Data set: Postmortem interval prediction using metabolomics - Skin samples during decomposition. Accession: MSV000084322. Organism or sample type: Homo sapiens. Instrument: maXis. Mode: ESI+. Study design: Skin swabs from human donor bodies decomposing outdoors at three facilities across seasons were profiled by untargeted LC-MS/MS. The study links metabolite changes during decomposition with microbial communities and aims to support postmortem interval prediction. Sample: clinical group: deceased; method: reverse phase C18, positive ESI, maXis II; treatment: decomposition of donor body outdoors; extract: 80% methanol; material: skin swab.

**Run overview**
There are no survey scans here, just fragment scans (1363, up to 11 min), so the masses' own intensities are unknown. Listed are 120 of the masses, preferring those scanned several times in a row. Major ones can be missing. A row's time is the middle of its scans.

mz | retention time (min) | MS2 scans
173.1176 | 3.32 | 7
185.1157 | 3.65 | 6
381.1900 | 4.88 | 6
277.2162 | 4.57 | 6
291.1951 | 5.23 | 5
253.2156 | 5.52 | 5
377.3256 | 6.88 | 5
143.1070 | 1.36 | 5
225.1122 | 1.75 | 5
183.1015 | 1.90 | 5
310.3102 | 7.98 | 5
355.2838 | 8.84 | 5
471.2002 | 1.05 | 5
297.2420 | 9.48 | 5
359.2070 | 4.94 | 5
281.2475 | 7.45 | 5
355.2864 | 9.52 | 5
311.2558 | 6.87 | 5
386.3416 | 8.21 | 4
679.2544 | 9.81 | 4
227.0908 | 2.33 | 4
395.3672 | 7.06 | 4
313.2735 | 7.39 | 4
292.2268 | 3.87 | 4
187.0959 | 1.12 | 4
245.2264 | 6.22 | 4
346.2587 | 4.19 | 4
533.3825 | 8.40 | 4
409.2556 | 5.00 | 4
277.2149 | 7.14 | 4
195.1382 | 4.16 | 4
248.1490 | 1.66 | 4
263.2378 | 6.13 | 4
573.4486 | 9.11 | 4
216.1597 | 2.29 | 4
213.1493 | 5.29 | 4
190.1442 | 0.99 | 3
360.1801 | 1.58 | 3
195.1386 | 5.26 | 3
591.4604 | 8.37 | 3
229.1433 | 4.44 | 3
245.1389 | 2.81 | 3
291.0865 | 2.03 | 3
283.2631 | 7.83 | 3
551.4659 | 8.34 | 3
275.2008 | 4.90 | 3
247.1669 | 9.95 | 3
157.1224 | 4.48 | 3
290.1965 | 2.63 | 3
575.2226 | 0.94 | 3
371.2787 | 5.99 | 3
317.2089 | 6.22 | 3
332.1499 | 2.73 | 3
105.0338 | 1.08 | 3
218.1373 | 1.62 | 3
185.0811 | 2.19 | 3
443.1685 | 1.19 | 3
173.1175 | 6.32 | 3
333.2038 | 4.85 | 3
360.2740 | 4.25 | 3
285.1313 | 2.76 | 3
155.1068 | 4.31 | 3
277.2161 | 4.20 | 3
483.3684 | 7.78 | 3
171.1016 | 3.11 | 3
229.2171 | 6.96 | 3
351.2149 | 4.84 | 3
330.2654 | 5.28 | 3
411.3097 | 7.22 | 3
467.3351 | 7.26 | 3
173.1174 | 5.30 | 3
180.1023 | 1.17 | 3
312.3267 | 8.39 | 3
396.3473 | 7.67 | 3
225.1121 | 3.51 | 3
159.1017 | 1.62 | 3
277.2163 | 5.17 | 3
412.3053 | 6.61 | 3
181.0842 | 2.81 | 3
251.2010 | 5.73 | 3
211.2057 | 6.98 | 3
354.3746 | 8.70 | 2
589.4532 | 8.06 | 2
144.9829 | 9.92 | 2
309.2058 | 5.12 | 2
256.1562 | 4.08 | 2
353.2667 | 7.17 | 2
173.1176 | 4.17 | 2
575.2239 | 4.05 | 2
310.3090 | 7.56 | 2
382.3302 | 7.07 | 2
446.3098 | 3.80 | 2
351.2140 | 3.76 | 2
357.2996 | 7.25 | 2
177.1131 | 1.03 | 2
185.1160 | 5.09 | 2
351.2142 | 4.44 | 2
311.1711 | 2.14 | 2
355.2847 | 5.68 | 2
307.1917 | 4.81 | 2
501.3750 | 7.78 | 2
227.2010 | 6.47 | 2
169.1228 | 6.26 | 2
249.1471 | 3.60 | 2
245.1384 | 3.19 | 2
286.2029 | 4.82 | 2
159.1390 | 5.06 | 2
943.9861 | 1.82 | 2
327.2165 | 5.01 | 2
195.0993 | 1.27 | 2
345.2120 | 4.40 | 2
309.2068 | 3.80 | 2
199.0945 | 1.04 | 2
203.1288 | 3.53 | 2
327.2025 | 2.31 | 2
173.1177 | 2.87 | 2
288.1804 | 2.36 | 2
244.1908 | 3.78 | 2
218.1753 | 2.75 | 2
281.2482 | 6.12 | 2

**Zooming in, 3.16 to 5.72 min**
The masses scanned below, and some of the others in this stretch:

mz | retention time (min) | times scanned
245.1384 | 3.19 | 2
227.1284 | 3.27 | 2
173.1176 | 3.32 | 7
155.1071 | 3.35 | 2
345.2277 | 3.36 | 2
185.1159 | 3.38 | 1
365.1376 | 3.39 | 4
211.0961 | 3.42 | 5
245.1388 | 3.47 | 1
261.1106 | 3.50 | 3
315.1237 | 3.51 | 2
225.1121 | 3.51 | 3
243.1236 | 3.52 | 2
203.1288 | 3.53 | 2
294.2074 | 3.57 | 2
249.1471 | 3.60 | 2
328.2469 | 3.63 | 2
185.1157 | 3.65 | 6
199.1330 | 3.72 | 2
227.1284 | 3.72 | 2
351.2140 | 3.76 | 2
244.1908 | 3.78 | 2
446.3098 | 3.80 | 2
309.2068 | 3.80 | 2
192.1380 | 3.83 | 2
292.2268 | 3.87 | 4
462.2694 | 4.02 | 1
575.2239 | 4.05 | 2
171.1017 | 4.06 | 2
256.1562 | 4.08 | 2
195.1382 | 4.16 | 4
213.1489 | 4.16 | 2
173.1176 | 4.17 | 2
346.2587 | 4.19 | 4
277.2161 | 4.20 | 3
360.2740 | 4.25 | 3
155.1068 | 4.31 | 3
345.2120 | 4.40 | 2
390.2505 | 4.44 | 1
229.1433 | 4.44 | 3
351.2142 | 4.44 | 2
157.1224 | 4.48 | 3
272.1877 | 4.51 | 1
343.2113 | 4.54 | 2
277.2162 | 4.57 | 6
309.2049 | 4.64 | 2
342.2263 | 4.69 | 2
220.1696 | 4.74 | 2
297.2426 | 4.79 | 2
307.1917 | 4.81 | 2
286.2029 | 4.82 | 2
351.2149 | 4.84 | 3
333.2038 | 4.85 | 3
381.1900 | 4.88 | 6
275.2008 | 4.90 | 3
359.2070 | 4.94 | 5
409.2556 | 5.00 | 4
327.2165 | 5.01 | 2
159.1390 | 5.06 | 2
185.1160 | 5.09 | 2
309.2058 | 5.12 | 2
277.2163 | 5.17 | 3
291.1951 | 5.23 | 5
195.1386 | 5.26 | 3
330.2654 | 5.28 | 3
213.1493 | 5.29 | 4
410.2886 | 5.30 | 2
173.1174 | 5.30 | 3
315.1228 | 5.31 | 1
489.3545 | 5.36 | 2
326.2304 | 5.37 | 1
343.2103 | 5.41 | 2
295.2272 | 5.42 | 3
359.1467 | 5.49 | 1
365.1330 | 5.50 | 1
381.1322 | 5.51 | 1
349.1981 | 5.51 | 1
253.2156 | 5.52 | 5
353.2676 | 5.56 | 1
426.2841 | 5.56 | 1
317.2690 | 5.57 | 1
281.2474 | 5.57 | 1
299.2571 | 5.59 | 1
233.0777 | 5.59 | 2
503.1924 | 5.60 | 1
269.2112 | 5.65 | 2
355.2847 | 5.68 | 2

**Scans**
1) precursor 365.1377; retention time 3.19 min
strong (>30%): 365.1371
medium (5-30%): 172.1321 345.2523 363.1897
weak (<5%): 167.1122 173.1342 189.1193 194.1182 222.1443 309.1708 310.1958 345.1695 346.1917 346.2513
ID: The ion is C20H22NaO5+. Another ion of the same compound would help confirm this.

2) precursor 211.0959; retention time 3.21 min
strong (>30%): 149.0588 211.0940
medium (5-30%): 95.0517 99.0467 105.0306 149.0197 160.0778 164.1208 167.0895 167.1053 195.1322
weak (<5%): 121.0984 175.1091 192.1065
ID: The ion is C11H15O4+. This scan alone may not settle the call.

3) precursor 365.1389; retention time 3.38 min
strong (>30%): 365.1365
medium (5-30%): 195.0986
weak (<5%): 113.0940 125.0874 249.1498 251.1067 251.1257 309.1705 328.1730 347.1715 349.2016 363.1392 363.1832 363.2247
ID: Ion formula probably C20H22NaO5+. Another ion of the same compound would help confirm this.

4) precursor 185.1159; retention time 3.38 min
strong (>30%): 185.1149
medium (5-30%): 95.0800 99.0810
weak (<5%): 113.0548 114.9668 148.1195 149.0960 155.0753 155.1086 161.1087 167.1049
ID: Mass differences fit H2O to 167.1049, 2 H2O to 149.0960.

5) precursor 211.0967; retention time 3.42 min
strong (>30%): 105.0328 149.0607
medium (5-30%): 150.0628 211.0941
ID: [M+H]+ of C11H14O4, probably 2-(2-Hydroxyethoxy)ethyl benzoate, O=C(OCCOCCO)c1ccccc1. Estimated probability 0.76. Class: Benzene and substituted derivatives.
Chance of each structure for C11H14O4 [M+H]+:
- 2-(2-Hydroxyethoxy)ethyl benzoate, O=C(OCCOCCO)c1ccccc1 0.76
- not listed 0.24
Annotated peaks:
- 105.0328 C7H5O+ benzoyl
- 149.0607 C9H9O2+ (piece *CCOC(=O)c1ccccc1)
- 211.0941 C11H15O4+ (precursor)

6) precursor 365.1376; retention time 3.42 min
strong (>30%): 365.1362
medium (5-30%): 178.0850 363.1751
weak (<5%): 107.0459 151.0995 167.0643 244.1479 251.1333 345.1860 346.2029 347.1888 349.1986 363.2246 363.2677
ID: The ion is C20H22NaO5+. Another ion of the same compound would help confirm this.

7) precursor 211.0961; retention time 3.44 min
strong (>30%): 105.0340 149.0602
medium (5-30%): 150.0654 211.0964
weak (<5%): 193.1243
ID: [M+H]+ of C11H14O4, probably 2-(2-Hydroxyethoxy)ethyl benzoate, O=C(OCCOCCO)c1ccccc1. Estimated probability 0.76.
Chance of each structure for C11H14O4 [M+H]+:
- 2-(2-Hydroxyethoxy)ethyl benzoate, O=C(OCCOCCO)c1ccccc1 0.76
- not listed 0.24
Annotated peaks:
- 105.0340 C7H5O+ benzoyl
- 149.0602 C9H9O2+ (piece *CCOC(=O)c1ccccc1)
- 211.0964 C11H15O4+ (precursor)

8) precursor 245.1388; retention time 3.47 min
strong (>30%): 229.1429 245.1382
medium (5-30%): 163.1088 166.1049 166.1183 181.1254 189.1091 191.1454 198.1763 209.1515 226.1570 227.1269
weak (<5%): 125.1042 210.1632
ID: Ion formula probably C12H21O5+. This scan alone may not settle the call.

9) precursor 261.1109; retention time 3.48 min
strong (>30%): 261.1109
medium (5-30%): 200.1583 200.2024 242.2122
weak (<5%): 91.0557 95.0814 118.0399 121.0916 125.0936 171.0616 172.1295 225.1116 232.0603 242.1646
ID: Ion formula probably C13H18NaO4+. Another ion of the same compound would help confirm this.

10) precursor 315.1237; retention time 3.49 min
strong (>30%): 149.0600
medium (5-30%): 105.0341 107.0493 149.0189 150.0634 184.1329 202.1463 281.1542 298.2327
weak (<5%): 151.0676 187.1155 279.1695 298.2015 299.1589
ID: [M+H]+ of C18H18O5, probably Diethylene glycol dibenzoate, O=C(OCCOCCOC(=O)c1ccccc1)c1ccccc1. This scan alone may not settle the call. Estimated probability 0.87.
Chance of each structure for C18H18O5 [M+H]+:
- Diethylene glycol dibenzoate, O=C(OCCOCCOC(=O)c1ccccc1)c1ccccc1 0.87
- not listed 0.13
Annotated peaks:
- 105.0341 C7H5O+ benzoyl
- 107.0493 C7H7O+ (piece *C(=O)c1ccccc1)
- 149.0600 C9H9O2+ (piece *CCOC(=O)c1ccccc1)

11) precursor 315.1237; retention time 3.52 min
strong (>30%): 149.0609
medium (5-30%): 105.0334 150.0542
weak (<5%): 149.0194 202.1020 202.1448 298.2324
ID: Likely formula C18H18O5 ([M+H]+, ion C18H19O5+). This scan alone may not settle the call. Estimated probability 0.77.
Chance of each structure for C18H18O5 [M+H]+:
- Diethylene glycol dibenzoate, O=C(OCCOCCOC(=O)c1ccccc1)c1ccccc1 0.31
- not listed 0.69
Annotated peaks:
- 105.0334 C7H5O+
- 149.0609 C9H9O2+

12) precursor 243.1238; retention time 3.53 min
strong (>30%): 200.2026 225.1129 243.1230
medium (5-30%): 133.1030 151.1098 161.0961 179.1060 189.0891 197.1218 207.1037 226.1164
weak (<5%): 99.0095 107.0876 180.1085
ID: Tentatively the lipid FA 12:3;O3 (C12H18O5, [M+H]+). Estimated probability 0.55.
Annotated peaks:
- 99.0095 C4H3O3+
- 133.1030 C10H13+
- 161.0961 C11H13O+
- 179.1060 C11H15O2+
- 189.0891 C12H13O2+
- 207.1037 C12H15O3+
- 225.1129 C12H17O4+
- 243.1230 C12H19O5+ (precursor)

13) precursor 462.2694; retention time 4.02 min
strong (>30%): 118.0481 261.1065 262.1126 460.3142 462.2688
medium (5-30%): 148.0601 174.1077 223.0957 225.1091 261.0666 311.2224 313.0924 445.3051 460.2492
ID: No annotation.

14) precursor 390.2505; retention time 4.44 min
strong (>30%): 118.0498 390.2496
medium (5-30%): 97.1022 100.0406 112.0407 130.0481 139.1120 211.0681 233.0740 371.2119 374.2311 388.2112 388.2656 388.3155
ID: Small ions: 118.0498 C4H8NO3+, 112.0407 C5H6NO2+, 100.0406 C4H6NO2+, 97.1022 C7H13+.

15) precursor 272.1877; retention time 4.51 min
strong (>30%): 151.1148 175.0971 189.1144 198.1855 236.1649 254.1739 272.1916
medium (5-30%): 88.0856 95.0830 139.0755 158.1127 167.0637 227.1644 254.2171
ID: Ion formula probably C14H26NO4+. This scan alone may not settle the call. Estimated probability 0.65.
Annotated peaks:
- 139.0755 C8H11O2+
- 175.0971 C8H15O4+
- 198.1855 C12H24NO+
- 227.1644 C13H23O3+
- 236.1649 C14H22NO2+
- 254.1739 C14H24NO3+

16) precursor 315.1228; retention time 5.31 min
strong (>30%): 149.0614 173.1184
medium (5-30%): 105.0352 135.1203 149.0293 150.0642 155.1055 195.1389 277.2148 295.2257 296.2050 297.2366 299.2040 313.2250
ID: Ion formula probably C18H19O5+. Estimated probability 0.54.
Chance of each structure for C18H18O5 [M+H]+:
- Diethylene glycol dibenzoate, O=C(OCCOCCOC(=O)c1ccccc1)c1ccccc1 0.43
- not listed 0.57
Annotated peaks:
- 105.0352 C7H5O+
- 149.0614 C9H9O2+

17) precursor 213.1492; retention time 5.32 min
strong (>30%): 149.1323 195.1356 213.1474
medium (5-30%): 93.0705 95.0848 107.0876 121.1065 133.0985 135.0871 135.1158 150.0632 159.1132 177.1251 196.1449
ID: The ion is C12H21O3+. This scan alone may not settle the call.

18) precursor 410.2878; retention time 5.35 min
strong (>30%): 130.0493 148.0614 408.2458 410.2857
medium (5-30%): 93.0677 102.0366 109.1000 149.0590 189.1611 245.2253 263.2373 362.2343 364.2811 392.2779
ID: Likely formula C23H39NO5 ([M+H]+, ion C23H40NO5+). Estimated probability 0.83.
Annotated peaks:
- 109.1000 C8H13+
- 130.0493 C5H8NO3+
- 148.0614 C5H10NO4+
- 149.0590 C9H9O2+
- 245.2253 C18H29+
- 263.2373 C18H31O+
- 362.2343 C21H32NO4+
- 364.2811 C22H38NO3+
- 392.2779 C23H38NO4+
- 410.2857 C23H40NO5+ (precursor)

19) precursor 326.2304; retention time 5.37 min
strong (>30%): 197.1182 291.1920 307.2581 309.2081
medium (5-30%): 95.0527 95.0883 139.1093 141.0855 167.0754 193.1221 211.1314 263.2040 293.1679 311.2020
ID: Ion formula probably C18H32NO4+.

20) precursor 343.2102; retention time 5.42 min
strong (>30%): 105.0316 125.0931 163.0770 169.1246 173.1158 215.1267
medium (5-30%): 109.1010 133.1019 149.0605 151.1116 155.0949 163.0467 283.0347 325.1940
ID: Ion formula probably C13H31N2O8+. This spectrum alone may not be enough to confirm it. Estimated probability 0.52.
Chance of each structure for C13H27NO8 [M+NH4]+:
- NC(=O)OCCOCCOCCOCCOCCOCCO 0.27
- not listed 0.73
Annotated peaks:
- 109.1010 C8H13+
- 133.1019 C10H13+
- 149.0605 C9H9O2+
- 151.1116 C10H15O+
- 163.0770 C10H11O2+
- 173.1158 C9H17O3+
- 215.1267 C11H19O4+
- 325.1940 C13H29N2O7+

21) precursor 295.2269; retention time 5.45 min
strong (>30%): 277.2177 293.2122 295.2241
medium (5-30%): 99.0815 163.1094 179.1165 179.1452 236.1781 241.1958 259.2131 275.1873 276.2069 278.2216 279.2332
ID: Likely formula C18H30O3 ([M+H]+, ion C18H31O3+).

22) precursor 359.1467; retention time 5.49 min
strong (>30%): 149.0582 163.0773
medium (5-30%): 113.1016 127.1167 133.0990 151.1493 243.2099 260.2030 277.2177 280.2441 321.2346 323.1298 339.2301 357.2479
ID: The ion is C20H23O6+. This scan alone may not settle the call. Estimated probability 0.94.
Chance of each structure for C20H22O6 [M+H]+:
- Triethylene glycol dibenzoate, O=C(OCCOCCOCCOC(=O)c1ccccc1)c1ccccc1 0.11
- 1-(2-benzoyloxy-3-hydroxypropoxy)propan-2-yl benzoate, CC(COCC(CO)OC(=O)c1ccccc1)OC(=O)c1ccccc1 (in silico) 0.03
- not listed 0.86
Annotated peaks:
- 149.0582 C9H9O2+
- 163.0773 C10H11O2+
- 323.1298 C20H19O4+

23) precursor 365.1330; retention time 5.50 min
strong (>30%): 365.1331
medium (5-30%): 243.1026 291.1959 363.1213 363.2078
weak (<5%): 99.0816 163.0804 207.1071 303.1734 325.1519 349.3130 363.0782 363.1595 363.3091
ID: The ion is C20H22NaO5+. Another ion of the same compound would help confirm this.

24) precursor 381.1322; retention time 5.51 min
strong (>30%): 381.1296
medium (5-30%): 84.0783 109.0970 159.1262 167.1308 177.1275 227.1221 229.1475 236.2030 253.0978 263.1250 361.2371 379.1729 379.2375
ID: Ion formula probably C20H22NaO6+. Another ion of the same compound would help confirm this.

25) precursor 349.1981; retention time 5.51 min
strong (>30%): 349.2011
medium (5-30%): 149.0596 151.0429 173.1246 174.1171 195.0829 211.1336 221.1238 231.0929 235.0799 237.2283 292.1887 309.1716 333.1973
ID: Ion formula probably C18H30NaO5+. Another ion of the same compound would help confirm this.

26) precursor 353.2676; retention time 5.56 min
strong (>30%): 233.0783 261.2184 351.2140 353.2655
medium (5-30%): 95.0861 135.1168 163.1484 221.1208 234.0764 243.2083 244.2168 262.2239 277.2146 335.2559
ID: Ion formula probably C21H37O4+.

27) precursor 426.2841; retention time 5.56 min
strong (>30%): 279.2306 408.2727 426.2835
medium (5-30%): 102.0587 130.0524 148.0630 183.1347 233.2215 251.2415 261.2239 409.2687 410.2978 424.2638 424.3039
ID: Ion formula probably C23H40NO6+.

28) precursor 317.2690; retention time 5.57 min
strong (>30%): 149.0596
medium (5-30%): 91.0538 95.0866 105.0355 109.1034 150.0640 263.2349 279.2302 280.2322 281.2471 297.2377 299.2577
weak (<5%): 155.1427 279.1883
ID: Likely formula C18H36O4 ([M+H]+, ion C18H37O4+).

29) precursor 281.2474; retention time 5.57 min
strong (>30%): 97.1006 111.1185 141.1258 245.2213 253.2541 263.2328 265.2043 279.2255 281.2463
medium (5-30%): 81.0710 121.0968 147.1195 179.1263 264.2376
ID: Ion formula probably C18H33O2+.

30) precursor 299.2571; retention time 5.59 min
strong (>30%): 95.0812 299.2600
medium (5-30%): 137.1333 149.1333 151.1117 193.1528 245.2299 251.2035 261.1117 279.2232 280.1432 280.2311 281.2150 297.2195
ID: The ion is C18H35O3+. This scan alone may not settle the call. Much of the strong signal is not assigned to this ion.

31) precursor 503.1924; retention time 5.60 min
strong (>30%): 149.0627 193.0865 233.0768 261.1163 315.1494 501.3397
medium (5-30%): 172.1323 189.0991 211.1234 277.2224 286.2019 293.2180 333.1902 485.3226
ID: Ion formula probably C26H31O10+. This scan alone may not settle the call. Much of the strong signal is not assigned to this ion.

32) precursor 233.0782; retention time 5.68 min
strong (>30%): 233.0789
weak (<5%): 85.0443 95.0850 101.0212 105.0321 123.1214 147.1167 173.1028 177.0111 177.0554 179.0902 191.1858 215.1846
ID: Ion formula probably C11H14NaO4+. Another ion of the same compound would help confirm this.

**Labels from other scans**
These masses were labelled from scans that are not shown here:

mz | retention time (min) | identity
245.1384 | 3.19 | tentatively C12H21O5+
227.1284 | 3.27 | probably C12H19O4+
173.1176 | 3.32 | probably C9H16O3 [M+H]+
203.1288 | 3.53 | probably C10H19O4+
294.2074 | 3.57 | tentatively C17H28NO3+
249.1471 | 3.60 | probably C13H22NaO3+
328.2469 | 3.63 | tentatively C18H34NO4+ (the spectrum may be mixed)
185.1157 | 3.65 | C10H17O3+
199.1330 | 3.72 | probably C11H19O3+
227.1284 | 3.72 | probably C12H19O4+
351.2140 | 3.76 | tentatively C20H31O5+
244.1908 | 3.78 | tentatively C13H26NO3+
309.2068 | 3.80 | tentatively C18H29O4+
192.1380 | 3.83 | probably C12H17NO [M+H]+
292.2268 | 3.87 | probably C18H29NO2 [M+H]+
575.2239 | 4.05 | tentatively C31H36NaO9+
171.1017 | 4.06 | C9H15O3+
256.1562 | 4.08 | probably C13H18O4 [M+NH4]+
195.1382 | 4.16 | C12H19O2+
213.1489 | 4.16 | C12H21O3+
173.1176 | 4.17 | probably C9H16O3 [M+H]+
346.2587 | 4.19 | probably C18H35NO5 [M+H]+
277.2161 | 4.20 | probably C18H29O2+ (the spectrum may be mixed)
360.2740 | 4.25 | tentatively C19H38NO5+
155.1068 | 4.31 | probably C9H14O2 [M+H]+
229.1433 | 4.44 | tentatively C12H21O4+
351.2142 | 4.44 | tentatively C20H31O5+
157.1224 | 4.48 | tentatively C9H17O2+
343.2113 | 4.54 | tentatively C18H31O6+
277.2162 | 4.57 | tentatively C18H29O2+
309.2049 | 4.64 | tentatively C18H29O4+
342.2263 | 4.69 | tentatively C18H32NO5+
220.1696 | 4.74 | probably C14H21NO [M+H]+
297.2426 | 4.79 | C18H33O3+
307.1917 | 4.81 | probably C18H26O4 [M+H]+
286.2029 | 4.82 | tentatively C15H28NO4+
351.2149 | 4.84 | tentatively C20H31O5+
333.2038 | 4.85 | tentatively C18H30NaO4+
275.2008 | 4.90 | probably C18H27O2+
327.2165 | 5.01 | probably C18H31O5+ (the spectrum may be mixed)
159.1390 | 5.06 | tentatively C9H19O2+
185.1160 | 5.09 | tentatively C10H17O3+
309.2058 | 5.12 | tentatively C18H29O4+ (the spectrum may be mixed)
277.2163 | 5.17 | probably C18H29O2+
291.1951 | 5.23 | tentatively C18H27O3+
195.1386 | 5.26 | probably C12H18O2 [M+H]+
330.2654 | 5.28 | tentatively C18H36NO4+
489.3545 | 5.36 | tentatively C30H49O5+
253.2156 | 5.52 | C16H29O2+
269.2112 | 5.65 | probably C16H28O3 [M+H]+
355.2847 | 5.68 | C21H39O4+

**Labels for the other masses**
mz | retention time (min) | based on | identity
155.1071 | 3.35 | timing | probably [M+H-H2O]+ of the molecule that gives 173.1176 (C9H16O3)
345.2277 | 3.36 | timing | probably [2M+H]+ of the molecule that gives 173.1176 (C9H16O3)
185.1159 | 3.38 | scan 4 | no label
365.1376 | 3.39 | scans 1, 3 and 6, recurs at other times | probably C20H22NaO5+ (perhaps background, or a peak's tail)
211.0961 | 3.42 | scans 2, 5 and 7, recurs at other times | likely 2-(2-Hydroxyethoxy)ethyl benzoate, C11H14O4 [M+H]+, usually a lab contaminant (perhaps background, or a peak's tail)
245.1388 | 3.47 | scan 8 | tentatively C12H21O5+
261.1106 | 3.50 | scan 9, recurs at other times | tentatively C13H18NaO4+ (perhaps background, or a peak's tail)
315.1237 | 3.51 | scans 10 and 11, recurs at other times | likely Diethylene glycol dibenzoate, C18H18O5 [M+H]+, usually a lab contaminant (perhaps background, or a peak's tail)
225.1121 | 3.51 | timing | probably [M+H-H2O]+ of the molecule that gives 243.1236 (tentatively FA 12:3;O3)
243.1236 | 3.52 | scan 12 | tentatively FA 12:3;O3, C12H18O5 [M+H]+
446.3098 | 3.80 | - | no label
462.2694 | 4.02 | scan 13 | no label
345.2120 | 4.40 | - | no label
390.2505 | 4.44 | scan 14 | no label
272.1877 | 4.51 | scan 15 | tentatively C14H26NO4+
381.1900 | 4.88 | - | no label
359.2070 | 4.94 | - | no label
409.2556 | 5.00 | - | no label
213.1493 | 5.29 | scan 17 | probably C12H21O3+
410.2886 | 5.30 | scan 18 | probably C23H39NO5 [M+H]+
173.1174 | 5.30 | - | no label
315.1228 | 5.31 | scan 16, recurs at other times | tentatively C18H19O5+ (perhaps background, or a peak's tail)
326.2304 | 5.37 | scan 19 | tentatively C18H32NO4+
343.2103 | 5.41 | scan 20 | tentatively C13H31N2O8+
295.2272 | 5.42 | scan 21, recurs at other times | probably C18H30O3 [M+H]+ (perhaps background, or a peak's tail)
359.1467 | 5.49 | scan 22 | probably C20H23O6+
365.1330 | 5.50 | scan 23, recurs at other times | probably C20H22NaO5+ (perhaps background, or a peak's tail)
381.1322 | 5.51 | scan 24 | tentatively C20H22NaO6+
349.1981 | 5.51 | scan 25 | tentatively C18H30NaO5+
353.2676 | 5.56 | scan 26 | tentatively C21H37O4+
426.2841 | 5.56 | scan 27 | tentatively C23H40NO6+
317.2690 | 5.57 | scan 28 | probably C18H36O4 [M+H]+
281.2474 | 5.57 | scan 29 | tentatively C18H33O2+
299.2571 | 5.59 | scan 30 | probably C18H35O3+ (the spectrum may be mixed)
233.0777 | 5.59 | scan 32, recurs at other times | tentatively C11H14NaO4+ (perhaps background, or a peak's tail)
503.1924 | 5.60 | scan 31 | tentatively C26H31O10+ (the spectrum may be mixed)

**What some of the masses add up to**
- At 3.32 min, 3 masses probably come from one molecule, C9H16O3: 173.1176 [M+H]+, 155.1071 [M+H-H2O]+ and 345.2277 [2M+H]+.
- At 3.52 min, 2 masses probably come from one molecule, tentatively FA 12:3;O3 (C12H18O5): 243.1236 [M+H]+ and 225.1121 [M+H-H2O]+.